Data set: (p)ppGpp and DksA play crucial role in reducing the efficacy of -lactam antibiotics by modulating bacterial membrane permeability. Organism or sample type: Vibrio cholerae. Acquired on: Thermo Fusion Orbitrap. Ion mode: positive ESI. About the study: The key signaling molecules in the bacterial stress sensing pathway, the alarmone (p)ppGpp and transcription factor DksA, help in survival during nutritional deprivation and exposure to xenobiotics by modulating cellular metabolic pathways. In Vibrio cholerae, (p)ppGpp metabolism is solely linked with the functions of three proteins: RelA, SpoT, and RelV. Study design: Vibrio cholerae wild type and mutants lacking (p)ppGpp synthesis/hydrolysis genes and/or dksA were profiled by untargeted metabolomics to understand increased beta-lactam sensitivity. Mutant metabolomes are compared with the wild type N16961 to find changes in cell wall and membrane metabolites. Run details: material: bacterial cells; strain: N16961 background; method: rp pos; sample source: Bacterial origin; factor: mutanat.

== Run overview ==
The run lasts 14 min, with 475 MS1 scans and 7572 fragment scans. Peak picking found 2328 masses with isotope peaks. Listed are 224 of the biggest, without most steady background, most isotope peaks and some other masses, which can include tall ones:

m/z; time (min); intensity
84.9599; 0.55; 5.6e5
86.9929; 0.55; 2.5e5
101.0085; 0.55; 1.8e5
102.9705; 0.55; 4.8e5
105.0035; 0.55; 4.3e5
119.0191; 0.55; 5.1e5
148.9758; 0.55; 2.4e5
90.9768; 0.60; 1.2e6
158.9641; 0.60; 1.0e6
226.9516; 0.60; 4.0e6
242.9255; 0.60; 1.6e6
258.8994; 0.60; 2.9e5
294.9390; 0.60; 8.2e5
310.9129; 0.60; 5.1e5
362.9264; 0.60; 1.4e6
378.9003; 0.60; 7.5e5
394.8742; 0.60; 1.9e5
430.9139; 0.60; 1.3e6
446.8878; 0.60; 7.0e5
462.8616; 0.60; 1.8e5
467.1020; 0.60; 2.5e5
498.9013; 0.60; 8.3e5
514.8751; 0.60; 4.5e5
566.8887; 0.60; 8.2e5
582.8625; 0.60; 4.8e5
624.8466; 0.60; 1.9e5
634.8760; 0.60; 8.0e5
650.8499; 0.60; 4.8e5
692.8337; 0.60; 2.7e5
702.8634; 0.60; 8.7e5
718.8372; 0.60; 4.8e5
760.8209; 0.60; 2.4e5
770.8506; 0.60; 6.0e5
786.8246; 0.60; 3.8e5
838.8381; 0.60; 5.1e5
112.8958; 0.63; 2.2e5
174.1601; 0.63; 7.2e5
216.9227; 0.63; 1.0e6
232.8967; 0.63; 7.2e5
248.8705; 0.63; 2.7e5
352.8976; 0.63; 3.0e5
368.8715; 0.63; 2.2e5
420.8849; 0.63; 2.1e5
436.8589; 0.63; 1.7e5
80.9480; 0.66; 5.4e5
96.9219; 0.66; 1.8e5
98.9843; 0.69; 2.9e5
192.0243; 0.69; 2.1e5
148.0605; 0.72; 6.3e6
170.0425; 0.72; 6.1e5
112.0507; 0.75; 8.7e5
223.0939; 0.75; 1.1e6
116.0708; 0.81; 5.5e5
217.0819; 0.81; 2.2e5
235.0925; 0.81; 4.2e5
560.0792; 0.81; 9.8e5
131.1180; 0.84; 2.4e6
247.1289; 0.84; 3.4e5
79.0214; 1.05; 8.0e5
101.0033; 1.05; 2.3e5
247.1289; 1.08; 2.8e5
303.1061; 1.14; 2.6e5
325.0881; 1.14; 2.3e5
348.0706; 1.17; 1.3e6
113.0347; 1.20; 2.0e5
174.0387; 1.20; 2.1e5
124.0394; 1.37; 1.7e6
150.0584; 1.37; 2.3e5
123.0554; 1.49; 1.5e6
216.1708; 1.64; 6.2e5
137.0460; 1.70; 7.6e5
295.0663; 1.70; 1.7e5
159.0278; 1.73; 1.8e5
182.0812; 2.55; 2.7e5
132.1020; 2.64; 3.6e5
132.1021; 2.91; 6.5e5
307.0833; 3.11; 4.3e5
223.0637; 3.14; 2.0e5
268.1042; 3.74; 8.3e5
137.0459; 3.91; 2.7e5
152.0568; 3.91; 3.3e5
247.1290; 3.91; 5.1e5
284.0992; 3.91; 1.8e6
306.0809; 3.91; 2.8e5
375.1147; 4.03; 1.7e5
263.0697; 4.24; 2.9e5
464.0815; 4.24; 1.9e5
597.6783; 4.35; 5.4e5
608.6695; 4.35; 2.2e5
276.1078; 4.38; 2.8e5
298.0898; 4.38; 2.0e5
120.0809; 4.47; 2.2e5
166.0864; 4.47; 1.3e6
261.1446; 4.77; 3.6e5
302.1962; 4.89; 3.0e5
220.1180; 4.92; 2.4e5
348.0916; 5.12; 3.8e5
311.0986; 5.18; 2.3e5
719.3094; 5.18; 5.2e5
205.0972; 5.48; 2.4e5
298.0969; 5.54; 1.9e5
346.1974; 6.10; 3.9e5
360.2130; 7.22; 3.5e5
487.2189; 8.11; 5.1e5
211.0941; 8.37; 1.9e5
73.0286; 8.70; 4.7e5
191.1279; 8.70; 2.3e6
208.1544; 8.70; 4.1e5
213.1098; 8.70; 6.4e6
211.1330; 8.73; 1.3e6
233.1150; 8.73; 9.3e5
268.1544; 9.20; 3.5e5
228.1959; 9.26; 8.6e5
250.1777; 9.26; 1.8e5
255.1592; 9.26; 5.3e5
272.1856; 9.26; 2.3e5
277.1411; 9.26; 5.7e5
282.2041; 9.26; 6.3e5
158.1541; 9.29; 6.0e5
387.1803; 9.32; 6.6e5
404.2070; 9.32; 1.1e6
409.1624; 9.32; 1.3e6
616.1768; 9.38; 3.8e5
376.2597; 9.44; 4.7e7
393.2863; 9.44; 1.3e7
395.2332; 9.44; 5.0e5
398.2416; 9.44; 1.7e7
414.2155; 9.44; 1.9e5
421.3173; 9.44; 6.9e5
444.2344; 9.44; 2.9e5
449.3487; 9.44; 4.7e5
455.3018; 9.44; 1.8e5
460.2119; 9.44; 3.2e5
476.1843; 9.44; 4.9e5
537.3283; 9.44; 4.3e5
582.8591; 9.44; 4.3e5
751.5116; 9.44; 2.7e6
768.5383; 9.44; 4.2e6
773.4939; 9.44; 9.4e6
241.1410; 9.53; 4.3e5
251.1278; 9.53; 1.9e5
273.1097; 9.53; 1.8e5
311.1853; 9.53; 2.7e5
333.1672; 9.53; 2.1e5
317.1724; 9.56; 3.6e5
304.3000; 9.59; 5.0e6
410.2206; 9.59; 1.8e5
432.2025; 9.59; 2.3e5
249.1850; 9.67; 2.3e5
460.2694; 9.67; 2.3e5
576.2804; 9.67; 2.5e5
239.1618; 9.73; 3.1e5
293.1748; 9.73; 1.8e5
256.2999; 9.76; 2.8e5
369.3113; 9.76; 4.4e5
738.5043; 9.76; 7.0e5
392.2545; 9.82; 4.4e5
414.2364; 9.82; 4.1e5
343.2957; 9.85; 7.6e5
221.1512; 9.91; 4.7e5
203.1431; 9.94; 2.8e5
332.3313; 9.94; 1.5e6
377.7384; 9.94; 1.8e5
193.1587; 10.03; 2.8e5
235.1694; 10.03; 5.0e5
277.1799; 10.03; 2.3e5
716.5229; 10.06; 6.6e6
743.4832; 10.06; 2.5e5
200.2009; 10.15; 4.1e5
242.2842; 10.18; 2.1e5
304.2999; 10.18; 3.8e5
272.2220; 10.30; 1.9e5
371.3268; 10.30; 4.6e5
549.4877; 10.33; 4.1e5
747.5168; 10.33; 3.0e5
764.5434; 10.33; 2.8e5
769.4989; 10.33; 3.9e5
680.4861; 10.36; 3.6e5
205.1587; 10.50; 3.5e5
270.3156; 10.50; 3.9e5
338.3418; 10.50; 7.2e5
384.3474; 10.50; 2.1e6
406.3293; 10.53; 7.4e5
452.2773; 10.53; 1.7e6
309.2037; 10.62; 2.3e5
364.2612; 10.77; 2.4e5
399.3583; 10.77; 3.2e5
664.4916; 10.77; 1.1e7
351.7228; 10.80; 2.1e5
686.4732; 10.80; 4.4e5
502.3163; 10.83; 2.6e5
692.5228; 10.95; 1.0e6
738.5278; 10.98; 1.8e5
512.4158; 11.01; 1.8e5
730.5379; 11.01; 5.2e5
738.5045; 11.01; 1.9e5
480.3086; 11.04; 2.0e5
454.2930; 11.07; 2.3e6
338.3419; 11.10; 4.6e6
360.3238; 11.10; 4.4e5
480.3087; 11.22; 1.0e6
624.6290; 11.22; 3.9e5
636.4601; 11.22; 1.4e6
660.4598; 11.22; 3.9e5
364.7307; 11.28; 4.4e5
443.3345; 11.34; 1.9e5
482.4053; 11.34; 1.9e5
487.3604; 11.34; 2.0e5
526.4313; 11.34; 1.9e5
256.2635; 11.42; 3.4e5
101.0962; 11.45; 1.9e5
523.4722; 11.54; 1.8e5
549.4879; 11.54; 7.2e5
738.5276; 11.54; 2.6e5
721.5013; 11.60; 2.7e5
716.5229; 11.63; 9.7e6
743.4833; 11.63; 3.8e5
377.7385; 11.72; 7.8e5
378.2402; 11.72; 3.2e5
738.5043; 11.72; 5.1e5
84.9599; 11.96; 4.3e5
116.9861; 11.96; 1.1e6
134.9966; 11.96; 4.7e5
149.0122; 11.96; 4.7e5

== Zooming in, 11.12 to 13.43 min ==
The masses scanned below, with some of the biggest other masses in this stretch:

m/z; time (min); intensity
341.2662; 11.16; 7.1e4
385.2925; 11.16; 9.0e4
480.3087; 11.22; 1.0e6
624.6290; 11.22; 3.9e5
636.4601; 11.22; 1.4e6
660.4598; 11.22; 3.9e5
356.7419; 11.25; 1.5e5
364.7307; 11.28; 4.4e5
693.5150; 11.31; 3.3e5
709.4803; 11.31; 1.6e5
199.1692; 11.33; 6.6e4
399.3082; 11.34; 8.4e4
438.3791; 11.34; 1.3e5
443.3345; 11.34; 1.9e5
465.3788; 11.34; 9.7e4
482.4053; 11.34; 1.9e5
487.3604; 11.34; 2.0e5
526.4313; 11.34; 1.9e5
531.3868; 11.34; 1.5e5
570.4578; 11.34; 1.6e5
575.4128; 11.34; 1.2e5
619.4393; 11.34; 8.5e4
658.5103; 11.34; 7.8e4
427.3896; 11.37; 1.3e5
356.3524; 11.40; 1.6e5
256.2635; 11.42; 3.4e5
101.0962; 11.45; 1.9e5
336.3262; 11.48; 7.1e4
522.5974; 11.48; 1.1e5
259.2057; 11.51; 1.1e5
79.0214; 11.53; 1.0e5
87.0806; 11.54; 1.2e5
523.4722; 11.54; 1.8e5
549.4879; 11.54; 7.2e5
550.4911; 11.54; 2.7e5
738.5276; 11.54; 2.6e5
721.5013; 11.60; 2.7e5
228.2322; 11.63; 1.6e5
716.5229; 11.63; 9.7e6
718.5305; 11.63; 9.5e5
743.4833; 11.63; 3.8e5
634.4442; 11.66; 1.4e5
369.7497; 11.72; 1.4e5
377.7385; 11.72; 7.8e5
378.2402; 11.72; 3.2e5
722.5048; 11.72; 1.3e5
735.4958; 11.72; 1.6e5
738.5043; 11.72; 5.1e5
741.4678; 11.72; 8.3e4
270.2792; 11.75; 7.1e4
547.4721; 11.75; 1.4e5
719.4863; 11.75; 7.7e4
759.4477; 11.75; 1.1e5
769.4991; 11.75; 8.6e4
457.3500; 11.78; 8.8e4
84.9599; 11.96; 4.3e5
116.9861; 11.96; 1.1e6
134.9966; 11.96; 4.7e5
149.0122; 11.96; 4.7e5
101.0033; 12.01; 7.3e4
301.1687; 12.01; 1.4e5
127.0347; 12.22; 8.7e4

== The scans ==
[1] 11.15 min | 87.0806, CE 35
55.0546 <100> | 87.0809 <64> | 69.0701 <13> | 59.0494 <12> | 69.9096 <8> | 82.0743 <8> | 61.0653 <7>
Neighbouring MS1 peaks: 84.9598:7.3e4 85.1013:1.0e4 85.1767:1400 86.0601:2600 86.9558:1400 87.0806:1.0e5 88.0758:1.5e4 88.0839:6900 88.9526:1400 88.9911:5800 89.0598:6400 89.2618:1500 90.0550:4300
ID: Ion C5H11O+, likely [M+H]+ of C5H10O; structure open. Class: Organooxygen compounds.
Chance of each structure for C5H10O [M+H]+:
Pentanal, CCCCC=O: 0.06
2-Pentanone, CCCC(C)=O: 0.05
Isovaleraldehyde, CC(C)CC=O: 0.05
other: 0.84
Fragment ions:
87.0809 precursor
69.0701 C5H9+
61.0653 C3H9O+
59.0494 C3H7O+
55.0546 C4H7+

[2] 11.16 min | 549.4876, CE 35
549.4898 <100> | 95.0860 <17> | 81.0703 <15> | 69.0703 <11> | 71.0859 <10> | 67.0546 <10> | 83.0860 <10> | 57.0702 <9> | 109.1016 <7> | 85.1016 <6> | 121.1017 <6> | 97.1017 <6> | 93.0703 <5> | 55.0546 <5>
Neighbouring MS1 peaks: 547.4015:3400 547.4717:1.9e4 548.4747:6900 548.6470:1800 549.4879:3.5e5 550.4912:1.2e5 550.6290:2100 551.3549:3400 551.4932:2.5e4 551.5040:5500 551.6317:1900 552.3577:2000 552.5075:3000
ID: The ion is C35H65O4+. Class: Glycerolipids.
Fragment ions:
549.4898 precursor
121.1017 C9H13+
109.1016 C8H13+
97.1017 C7H13+
95.0860 C7H11+
93.0703 C7H9+
85.1016 C6H13+
83.0860 C6H11+
81.0703 C6H9+
71.0859 C5H11+
69.0703 C5H9+
67.0546 C5H7+
57.0702 C4H9+
55.0546 C4H7+

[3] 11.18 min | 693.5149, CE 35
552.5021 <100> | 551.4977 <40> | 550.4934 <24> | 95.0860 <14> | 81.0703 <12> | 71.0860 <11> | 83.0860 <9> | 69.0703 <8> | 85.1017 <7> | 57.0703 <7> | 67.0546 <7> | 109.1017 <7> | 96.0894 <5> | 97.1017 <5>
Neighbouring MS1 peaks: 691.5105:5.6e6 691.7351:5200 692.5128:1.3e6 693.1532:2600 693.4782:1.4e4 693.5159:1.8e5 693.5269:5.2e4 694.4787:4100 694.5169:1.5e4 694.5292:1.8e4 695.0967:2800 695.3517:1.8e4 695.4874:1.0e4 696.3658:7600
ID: Best formula C37H63F3N8O as [M+H]+; not identified further.
Fragment ions:
551.4977 C32H62FN5O+•
109.1017 C8H13+
97.1017 C7H13+
95.0860 C7H11+
85.1017 C6H13+
83.0860 C6H11+
81.0703 C6H9+
71.0860 C5H11+
69.0703 C5H9+
67.0546 C5H7+
57.0703 C4H9+

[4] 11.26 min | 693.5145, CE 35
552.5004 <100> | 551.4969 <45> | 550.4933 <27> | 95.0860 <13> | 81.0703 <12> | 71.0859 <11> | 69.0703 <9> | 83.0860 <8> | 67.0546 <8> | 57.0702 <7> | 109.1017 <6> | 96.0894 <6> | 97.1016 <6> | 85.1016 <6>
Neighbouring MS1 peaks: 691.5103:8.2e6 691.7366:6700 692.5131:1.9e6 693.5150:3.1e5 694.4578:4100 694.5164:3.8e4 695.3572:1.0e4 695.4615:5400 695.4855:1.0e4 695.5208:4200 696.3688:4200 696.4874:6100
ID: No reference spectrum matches. No confident formula. By mass alone: 109.1017 C8H13+, 97.1016 C7H13+, 95.0860 C7H11+, 85.1016 C6H13+, 83.0860 C6H11+, 81.0703 C6H9+, 71.0859 C5H11+, 69.0703 C5H9+, 67.0546 C5H7+, 57.0702 C4H9+.

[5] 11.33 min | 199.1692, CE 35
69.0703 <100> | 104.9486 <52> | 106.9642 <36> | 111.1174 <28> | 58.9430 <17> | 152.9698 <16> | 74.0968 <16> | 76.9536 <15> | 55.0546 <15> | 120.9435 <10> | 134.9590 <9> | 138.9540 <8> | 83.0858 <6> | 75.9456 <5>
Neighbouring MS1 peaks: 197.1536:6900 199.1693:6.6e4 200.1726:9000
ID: The ion is C12H23O2+. Some main peaks are unassigned, so the spectrum may be mixed. The spectrum may be mixed.

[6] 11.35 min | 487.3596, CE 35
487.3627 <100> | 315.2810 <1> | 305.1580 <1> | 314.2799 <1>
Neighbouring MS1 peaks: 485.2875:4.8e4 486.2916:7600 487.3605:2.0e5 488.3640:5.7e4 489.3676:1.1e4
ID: The ion is C25H52NaO7+. Another ion of the same compound would help confirm this.

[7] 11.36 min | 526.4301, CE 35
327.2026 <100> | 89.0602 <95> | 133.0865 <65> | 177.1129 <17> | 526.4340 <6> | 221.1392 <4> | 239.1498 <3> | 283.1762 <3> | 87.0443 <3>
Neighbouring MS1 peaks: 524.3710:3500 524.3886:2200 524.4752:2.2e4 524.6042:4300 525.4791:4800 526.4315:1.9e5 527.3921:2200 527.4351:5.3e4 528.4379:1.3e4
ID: Ion C27H60NO8+, likely [M+NH4]+ of C27H56O8; structure open. Class: Organooxygen compounds.
Fragment ions:
526.4340 precursor
327.2026 C14H31O8+

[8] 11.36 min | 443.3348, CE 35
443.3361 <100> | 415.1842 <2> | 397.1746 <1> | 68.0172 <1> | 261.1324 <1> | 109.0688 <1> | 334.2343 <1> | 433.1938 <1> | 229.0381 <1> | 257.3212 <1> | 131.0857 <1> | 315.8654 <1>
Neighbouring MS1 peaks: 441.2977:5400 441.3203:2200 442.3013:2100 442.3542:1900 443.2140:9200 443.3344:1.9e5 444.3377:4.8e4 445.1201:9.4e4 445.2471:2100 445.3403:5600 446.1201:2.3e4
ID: The ion is C23H48NaO6+. Another ion of the same compound would help confirm this.

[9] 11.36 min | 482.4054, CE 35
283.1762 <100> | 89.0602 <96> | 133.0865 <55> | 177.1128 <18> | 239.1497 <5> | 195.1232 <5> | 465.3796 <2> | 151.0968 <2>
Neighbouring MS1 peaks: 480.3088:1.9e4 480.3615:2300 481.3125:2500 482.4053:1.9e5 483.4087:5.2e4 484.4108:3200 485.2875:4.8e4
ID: Elutes with scan 6, and the two masses fit one molecule, C25H52O7, as [M+Na]+ there and [M+NH4]+ here. So this ion is probably C25H56NO7+.
Chance of each structure for C25H52O7 [M+NH4]+:
CCCCCCCCCCCCCOCCOCCOCCOCCOCCOCCO: 0.27
CCCCCCCCCCCC(C)OCCOCCOCCOCCOCCOCCO (in silico): 0.08
other: 0.65
Fragment ions:
283.1762 C12H27O7+
239.1497 C10H23O6+
195.1232 C8H19O5+

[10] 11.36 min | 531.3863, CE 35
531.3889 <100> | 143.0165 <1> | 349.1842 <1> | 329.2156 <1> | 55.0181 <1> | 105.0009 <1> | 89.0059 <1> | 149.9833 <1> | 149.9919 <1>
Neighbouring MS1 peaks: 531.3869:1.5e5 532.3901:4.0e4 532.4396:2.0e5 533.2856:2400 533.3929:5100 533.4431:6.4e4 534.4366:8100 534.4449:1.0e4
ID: Appears at about the same time as scan 7, and the two masses fit one molecule, C27H56O8, as [M+NH4]+ there and [M+Na]+ here. The ion is then C27H56NaO8+.

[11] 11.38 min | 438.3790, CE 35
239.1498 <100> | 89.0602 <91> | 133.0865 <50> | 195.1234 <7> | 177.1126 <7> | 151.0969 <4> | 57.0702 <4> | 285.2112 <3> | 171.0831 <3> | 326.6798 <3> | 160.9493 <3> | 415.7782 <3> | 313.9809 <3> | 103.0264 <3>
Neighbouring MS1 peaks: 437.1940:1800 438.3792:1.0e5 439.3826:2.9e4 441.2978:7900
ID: Ion C23H52NO6+, likely [M+NH4]+ of C23H48O6; structure open. Class: Organooxygen compounds.
Chance of each structure for C23H48O6 [M+NH4]+:
2-[2-[2-[2-(2-tridecoxyethoxy)ethoxy]ethoxy]ethoxy]ethanol, CCCCCCCCCCCCCOCCOCCOCCOCCOCCO: 0.20
CCCCCCCCCCCC(C)OCCOCCOCCOCCOCCO (in silico): 0.11
other: 0.69
Fragment ions:
239.1498 C10H23O6+
195.1234 C8H19O5+

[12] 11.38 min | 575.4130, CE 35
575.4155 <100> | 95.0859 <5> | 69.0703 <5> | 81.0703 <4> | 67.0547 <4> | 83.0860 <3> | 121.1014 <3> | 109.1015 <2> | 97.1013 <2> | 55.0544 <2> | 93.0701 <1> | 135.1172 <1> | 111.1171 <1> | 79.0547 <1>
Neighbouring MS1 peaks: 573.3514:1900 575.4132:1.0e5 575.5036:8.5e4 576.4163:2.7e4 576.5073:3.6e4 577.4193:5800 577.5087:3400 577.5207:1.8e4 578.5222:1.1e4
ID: Ion C29H60NaO9+, likely [M+Na]+ of C29H60O9; structure open. Class: Organooxygen compounds. Another ion of the same compound would help confirm this.
Fragment ions:
575.4155 precursor
135.1172 C10H15+
121.1014 C9H13+
111.1171 C8H15+
109.1015 C8H13+
97.1013 C7H13+
95.0859 C7H11+
93.0701 C7H9+
83.0860 C6H11+
81.0703 C6H9+
79.0547 C6H7+
69.0703 C5H9+
67.0547 C5H7+
55.0544 C4H7+

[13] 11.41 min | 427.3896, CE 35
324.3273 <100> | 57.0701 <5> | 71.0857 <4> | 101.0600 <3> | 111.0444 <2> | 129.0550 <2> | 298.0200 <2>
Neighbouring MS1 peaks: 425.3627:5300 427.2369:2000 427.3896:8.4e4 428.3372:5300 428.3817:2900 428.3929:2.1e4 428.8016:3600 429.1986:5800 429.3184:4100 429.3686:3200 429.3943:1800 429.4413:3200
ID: [M+H]+ of C25H50N2O3; a weak lead is carboxymethyl-dimethyl-[3-(octadecanoylamino)propyl]azanium, CCCCCCCCCCCCCCCCCC(=O)NCCC[N+](C)(C)CC(=O)[O-] or something close to it. Class: Carboxylic acids and derivatives.
Fragment ions:
324.3273 C21H42NO+
57.0701 C4H9+

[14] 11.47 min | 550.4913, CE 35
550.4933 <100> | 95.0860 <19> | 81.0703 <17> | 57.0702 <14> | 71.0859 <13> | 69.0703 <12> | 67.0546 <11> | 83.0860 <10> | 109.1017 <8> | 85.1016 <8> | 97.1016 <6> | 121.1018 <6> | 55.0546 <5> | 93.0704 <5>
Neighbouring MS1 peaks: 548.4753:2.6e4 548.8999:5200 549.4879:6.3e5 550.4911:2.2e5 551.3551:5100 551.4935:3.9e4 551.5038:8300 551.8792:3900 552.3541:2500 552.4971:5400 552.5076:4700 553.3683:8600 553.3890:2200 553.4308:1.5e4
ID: Ion formula probably C35H65O4+.

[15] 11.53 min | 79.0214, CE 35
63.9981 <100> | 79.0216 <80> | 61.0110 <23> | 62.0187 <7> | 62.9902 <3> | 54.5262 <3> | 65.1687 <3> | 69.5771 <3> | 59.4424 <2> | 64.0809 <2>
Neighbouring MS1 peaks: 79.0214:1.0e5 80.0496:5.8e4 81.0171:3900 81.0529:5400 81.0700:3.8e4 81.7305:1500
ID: [M+H]+ of C2H6OS: Dimethyl sulfoxide, C[S+](C)[O-].
Chance of each structure for C2H6OS [M+H]+:
Dimethyl sulfoxide, C[S+](C)[O-]: 0.90
other: 0.10
Fragment ions:
79.0216 precursor
61.0110 C2H5S+

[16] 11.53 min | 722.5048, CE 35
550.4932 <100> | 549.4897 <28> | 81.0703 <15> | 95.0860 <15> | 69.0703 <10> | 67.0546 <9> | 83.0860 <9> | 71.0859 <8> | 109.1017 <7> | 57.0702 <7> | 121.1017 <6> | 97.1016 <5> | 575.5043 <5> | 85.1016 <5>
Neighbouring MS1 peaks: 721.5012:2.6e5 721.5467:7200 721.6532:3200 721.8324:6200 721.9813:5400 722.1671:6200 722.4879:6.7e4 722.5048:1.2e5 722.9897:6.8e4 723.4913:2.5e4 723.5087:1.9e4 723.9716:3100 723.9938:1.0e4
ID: The ion is C38H74O10P+. What was isolated is the M+1 isotope of that ion. The spectrum may be mixed.

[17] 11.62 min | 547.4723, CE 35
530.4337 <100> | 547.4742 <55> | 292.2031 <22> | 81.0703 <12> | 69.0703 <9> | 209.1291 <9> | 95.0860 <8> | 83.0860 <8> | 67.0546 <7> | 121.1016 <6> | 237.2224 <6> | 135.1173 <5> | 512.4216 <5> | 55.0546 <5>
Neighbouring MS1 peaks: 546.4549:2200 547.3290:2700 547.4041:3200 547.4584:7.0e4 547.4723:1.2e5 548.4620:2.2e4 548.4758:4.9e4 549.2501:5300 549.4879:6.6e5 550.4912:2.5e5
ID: Ion formula probably C35H63O4+.

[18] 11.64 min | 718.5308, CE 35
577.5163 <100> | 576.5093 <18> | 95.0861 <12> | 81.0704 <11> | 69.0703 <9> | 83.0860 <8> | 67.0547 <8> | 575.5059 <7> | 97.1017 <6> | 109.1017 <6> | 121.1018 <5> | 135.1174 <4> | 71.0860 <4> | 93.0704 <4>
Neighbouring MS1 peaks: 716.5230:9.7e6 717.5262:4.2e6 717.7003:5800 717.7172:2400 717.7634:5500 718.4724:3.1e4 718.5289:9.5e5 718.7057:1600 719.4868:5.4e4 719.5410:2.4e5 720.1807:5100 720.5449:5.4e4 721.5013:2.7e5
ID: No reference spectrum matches. No confident formula. By mass alone: 121.1018 C9H13+, 109.1017 C8H13+, 97.1017 C7H13+, 95.0861 C7H11+, 83.0860 C6H11+, 81.0704 C6H9+, 69.0703 C5H9+, 67.0547 C5H7+.

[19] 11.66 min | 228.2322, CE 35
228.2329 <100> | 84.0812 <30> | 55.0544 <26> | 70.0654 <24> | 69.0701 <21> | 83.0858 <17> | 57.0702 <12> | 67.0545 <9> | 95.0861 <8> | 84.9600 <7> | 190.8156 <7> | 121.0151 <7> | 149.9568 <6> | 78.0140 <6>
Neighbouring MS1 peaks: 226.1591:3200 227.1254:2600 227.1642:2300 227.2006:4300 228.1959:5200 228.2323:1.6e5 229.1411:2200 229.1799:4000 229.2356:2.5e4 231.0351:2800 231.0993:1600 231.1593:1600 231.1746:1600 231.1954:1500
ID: Ion C14H30NO+, likely [M+H]+ of C14H29NO; structure open.
Fragment ions:
228.2329 precursor
95.0861 C7H11+
84.0812 C5H10N+
83.0858 C6H11+
70.0654 C4H8N+
69.0701 C5H9+
67.0545 C5H7+
57.0702 C4H9+
55.0544 C4H7+

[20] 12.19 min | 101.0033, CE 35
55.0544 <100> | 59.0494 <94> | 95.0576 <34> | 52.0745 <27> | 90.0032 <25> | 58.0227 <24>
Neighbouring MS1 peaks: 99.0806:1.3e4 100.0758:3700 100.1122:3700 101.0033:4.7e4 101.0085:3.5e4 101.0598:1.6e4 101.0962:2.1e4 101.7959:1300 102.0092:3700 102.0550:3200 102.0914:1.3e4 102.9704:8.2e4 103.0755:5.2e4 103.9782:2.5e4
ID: The ion is C2H6NaOS+. Another ion of the same compound would help confirm this. Some main peaks are unassigned, so the spectrum may be mixed. The spectrum may be mixed.

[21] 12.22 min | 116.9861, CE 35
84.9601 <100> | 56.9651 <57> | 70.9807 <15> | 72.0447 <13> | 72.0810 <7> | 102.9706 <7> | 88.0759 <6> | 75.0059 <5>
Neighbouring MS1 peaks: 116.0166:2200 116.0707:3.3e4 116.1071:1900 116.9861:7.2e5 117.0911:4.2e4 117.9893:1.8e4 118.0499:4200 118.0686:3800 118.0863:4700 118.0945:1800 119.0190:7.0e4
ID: Likely inorganic or metal-containing ion.

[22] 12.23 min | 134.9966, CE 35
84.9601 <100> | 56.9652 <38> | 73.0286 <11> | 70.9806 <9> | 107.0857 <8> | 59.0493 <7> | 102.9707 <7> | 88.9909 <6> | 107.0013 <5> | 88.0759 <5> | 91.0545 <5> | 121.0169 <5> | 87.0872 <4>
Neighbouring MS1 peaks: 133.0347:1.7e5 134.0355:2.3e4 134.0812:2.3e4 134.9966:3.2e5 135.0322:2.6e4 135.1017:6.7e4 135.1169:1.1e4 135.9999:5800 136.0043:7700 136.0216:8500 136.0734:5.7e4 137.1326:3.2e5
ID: Likely metal adduct ion.

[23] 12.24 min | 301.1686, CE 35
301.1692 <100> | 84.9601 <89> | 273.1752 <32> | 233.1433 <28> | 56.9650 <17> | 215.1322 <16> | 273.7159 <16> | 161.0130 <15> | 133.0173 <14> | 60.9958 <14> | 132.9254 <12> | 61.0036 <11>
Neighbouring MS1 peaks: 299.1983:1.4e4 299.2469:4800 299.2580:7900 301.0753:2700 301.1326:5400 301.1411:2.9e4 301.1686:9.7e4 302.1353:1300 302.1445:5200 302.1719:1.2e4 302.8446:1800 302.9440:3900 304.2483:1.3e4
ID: Reads as calcium adduct ion (CaC14H29O4+).

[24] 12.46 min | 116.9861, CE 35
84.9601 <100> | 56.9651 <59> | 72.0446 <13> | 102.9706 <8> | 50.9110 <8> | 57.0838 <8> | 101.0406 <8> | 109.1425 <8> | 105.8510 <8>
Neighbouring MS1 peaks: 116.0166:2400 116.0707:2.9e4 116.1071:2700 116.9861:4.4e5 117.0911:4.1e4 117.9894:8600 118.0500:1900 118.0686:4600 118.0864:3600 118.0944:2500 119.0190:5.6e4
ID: Likely inorganic or metal-containing ion.

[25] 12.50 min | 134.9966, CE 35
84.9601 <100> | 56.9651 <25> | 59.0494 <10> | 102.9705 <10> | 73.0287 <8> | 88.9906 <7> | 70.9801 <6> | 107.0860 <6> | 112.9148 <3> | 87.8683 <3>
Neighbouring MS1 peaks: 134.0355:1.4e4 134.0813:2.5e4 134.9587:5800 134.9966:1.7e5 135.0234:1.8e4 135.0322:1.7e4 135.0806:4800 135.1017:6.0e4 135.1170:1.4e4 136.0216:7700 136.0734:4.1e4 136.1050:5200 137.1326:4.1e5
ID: Likely metal adduct ion.

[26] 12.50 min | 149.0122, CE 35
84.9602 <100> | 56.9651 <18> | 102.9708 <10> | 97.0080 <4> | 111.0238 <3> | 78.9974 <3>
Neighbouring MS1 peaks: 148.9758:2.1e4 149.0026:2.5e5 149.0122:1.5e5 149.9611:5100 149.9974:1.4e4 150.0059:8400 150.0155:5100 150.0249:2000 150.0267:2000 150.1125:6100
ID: Reads as calcium adduct ion (CaC3H9O4+). The spectrum may be mixed.

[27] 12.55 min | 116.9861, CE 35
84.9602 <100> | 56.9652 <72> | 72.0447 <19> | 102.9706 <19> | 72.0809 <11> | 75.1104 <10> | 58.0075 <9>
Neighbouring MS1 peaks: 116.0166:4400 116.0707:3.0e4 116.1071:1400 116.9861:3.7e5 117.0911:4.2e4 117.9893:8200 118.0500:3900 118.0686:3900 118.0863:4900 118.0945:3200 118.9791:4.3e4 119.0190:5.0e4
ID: Likely inorganic or metal-containing ion.

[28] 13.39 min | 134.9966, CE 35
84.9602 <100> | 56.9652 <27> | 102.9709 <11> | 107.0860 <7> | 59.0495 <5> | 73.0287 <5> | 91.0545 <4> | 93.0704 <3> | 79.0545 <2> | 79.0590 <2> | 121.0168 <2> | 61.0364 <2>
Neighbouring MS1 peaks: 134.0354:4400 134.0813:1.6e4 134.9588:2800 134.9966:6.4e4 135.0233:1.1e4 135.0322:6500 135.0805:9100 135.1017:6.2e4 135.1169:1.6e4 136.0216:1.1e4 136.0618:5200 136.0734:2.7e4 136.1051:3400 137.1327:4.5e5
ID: Likely inorganic or metal-containing ion. The spectrum may be mixed.

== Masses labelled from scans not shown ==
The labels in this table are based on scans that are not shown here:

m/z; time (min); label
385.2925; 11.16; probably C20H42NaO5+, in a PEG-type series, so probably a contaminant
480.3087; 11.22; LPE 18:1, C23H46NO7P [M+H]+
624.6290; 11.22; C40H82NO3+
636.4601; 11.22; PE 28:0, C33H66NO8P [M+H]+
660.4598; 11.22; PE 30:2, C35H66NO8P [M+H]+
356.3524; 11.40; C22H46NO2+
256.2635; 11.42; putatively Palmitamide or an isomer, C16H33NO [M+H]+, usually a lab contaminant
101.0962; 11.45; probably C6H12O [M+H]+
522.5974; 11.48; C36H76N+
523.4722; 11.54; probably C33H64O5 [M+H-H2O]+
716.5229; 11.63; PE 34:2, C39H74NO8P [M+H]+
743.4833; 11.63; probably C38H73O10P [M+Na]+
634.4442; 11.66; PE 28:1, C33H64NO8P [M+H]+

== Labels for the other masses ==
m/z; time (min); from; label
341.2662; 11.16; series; probably a PEG-type polymer or detergent, one of a series with steps of C2H4O
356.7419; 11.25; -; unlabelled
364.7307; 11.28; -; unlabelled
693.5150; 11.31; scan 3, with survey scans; probably an isotope peak of 690.5071, and not the ion that its scan alone suggests
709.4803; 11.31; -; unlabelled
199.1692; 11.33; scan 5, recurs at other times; probably C12H23O2+ (the spectrum may be mixed) (perhaps background, or a peak's tail)
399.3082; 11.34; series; probably a PEG-type polymer or detergent, one of a series with steps of C2H4O
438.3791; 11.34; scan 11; probably C23H48O6 [M+NH4]+, in a PEG-type series, so probably a contaminant
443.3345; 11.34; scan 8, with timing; probably [M+Na]+ of the molecule that gives 438.3791 (C23H48O6), in a PEG-type series, so probably a contaminant
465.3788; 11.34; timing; probably [M+H]+ of the molecule that gives 482.4053 (C25H52O7), in a PEG-type series, so probably a contaminant
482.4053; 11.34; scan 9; probably C25H52O7 [M+NH4]+, in a PEG-type series, so probably a contaminant
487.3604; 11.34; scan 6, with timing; probably [M+Na]+ of the molecule that gives 482.4053 (C25H52O7), in a PEG-type series, so probably a contaminant
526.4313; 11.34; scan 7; probably C27H56O8 [M+NH4]+, in a PEG-type series, so probably a contaminant
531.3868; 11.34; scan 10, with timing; probably [M+Na]+ of the molecule that gives 526.4313 (C27H56O8), in a PEG-type series, so probably a contaminant
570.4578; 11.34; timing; probably [M+NH4]+ of the molecule that gives 575.4128 (C29H60O9), in a PEG-type series, so probably a contaminant
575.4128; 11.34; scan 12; probably C29H60O9 [M+Na]+, in a PEG-type series, so probably a contaminant
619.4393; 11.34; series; probably a PEG-type polymer or detergent, one of a series with steps of C2H4O
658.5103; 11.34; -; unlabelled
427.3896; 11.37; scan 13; tentatively carboxymethyl-dimethyl-[3-(octadecanoylamino)propyl]azanium or an isomer, C25H50N2O3 [M+H]+, usually a lab contaminant
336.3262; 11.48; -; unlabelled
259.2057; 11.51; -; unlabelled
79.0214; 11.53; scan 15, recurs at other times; Dimethyl sulfoxide, C2H6OS [M+H]+, usually a lab contaminant (perhaps background, or a peak's tail)
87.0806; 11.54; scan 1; probably C5H10O [M+H]+
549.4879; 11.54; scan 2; C35H65O4+
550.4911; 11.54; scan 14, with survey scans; probably an isotope peak of 549.4879
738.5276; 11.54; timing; probably [M+NH4]+ of the molecule that gives 743.4833 (C38H73O10P)
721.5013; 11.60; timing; probably [M+H]+ of the molecule that gives 743.4833 (C38H73O10P)
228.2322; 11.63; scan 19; probably C14H29NO [M+H]+
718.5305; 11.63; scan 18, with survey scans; probably an isotope peak of 716.5229
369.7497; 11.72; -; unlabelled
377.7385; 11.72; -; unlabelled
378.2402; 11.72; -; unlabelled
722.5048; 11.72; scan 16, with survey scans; probably an isotope peak of 721.5013
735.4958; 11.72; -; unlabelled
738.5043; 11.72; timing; probably [M+Na]+ of the molecule that gives 716.5229 (PE 34:2)
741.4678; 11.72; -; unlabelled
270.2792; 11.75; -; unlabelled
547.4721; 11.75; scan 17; tentatively C35H63O4+
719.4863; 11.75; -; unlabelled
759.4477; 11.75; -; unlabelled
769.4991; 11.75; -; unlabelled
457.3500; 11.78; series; probably a PEG-type polymer or detergent, one of a series with steps of C2H4O
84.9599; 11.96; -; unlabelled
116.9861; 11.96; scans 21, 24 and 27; probably an inorganic or metal-containing ion
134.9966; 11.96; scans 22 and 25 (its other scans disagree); probably a metal adduct ion
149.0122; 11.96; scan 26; probably a calcium adduct ion
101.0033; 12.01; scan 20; probably C2H6NaOS+ (the spectrum may be mixed)
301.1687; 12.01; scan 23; probably a calcium adduct ion
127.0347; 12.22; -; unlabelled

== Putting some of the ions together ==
- At 11.34 min, 3 masses probably come from one molecule, C25H52O7, in a PEG-type series, so probably a contaminant: 482.4053 [M+NH4]+, 465.3788 [M+H]+ and 487.3604 [M+Na]+.
- At 11.34 min, 2 masses probably come from one molecule, C27H56O8, in a PEG-type series, so probably a contaminant: 526.4313 [M+NH4]+ and 531.3868 [M+Na]+.
- At 11.34 min, 2 masses probably come from one molecule, C23H48O6, in a PEG-type series, so probably a contaminant: 438.3791 [M+NH4]+ and 443.3345 [M+Na]+.
- At 11.34 min, 2 masses probably come from one molecule, C29H60O9, in a PEG-type series, so probably a contaminant: 575.4128 [M+Na]+ and 570.4578 [M+NH4]+.
- At 11.63 min, 2 masses probably come from one molecule, PE 34:2 (C39H74NO8P): 716.5229 [M+H]+ and 738.5043 [M+Na]+.
- At 11.63 min, 3 masses probably come from one molecule, C38H73O10P: 743.4833 [M+Na]+, 721.5013 [M+H]+ and 738.5276 [M+NH4]+.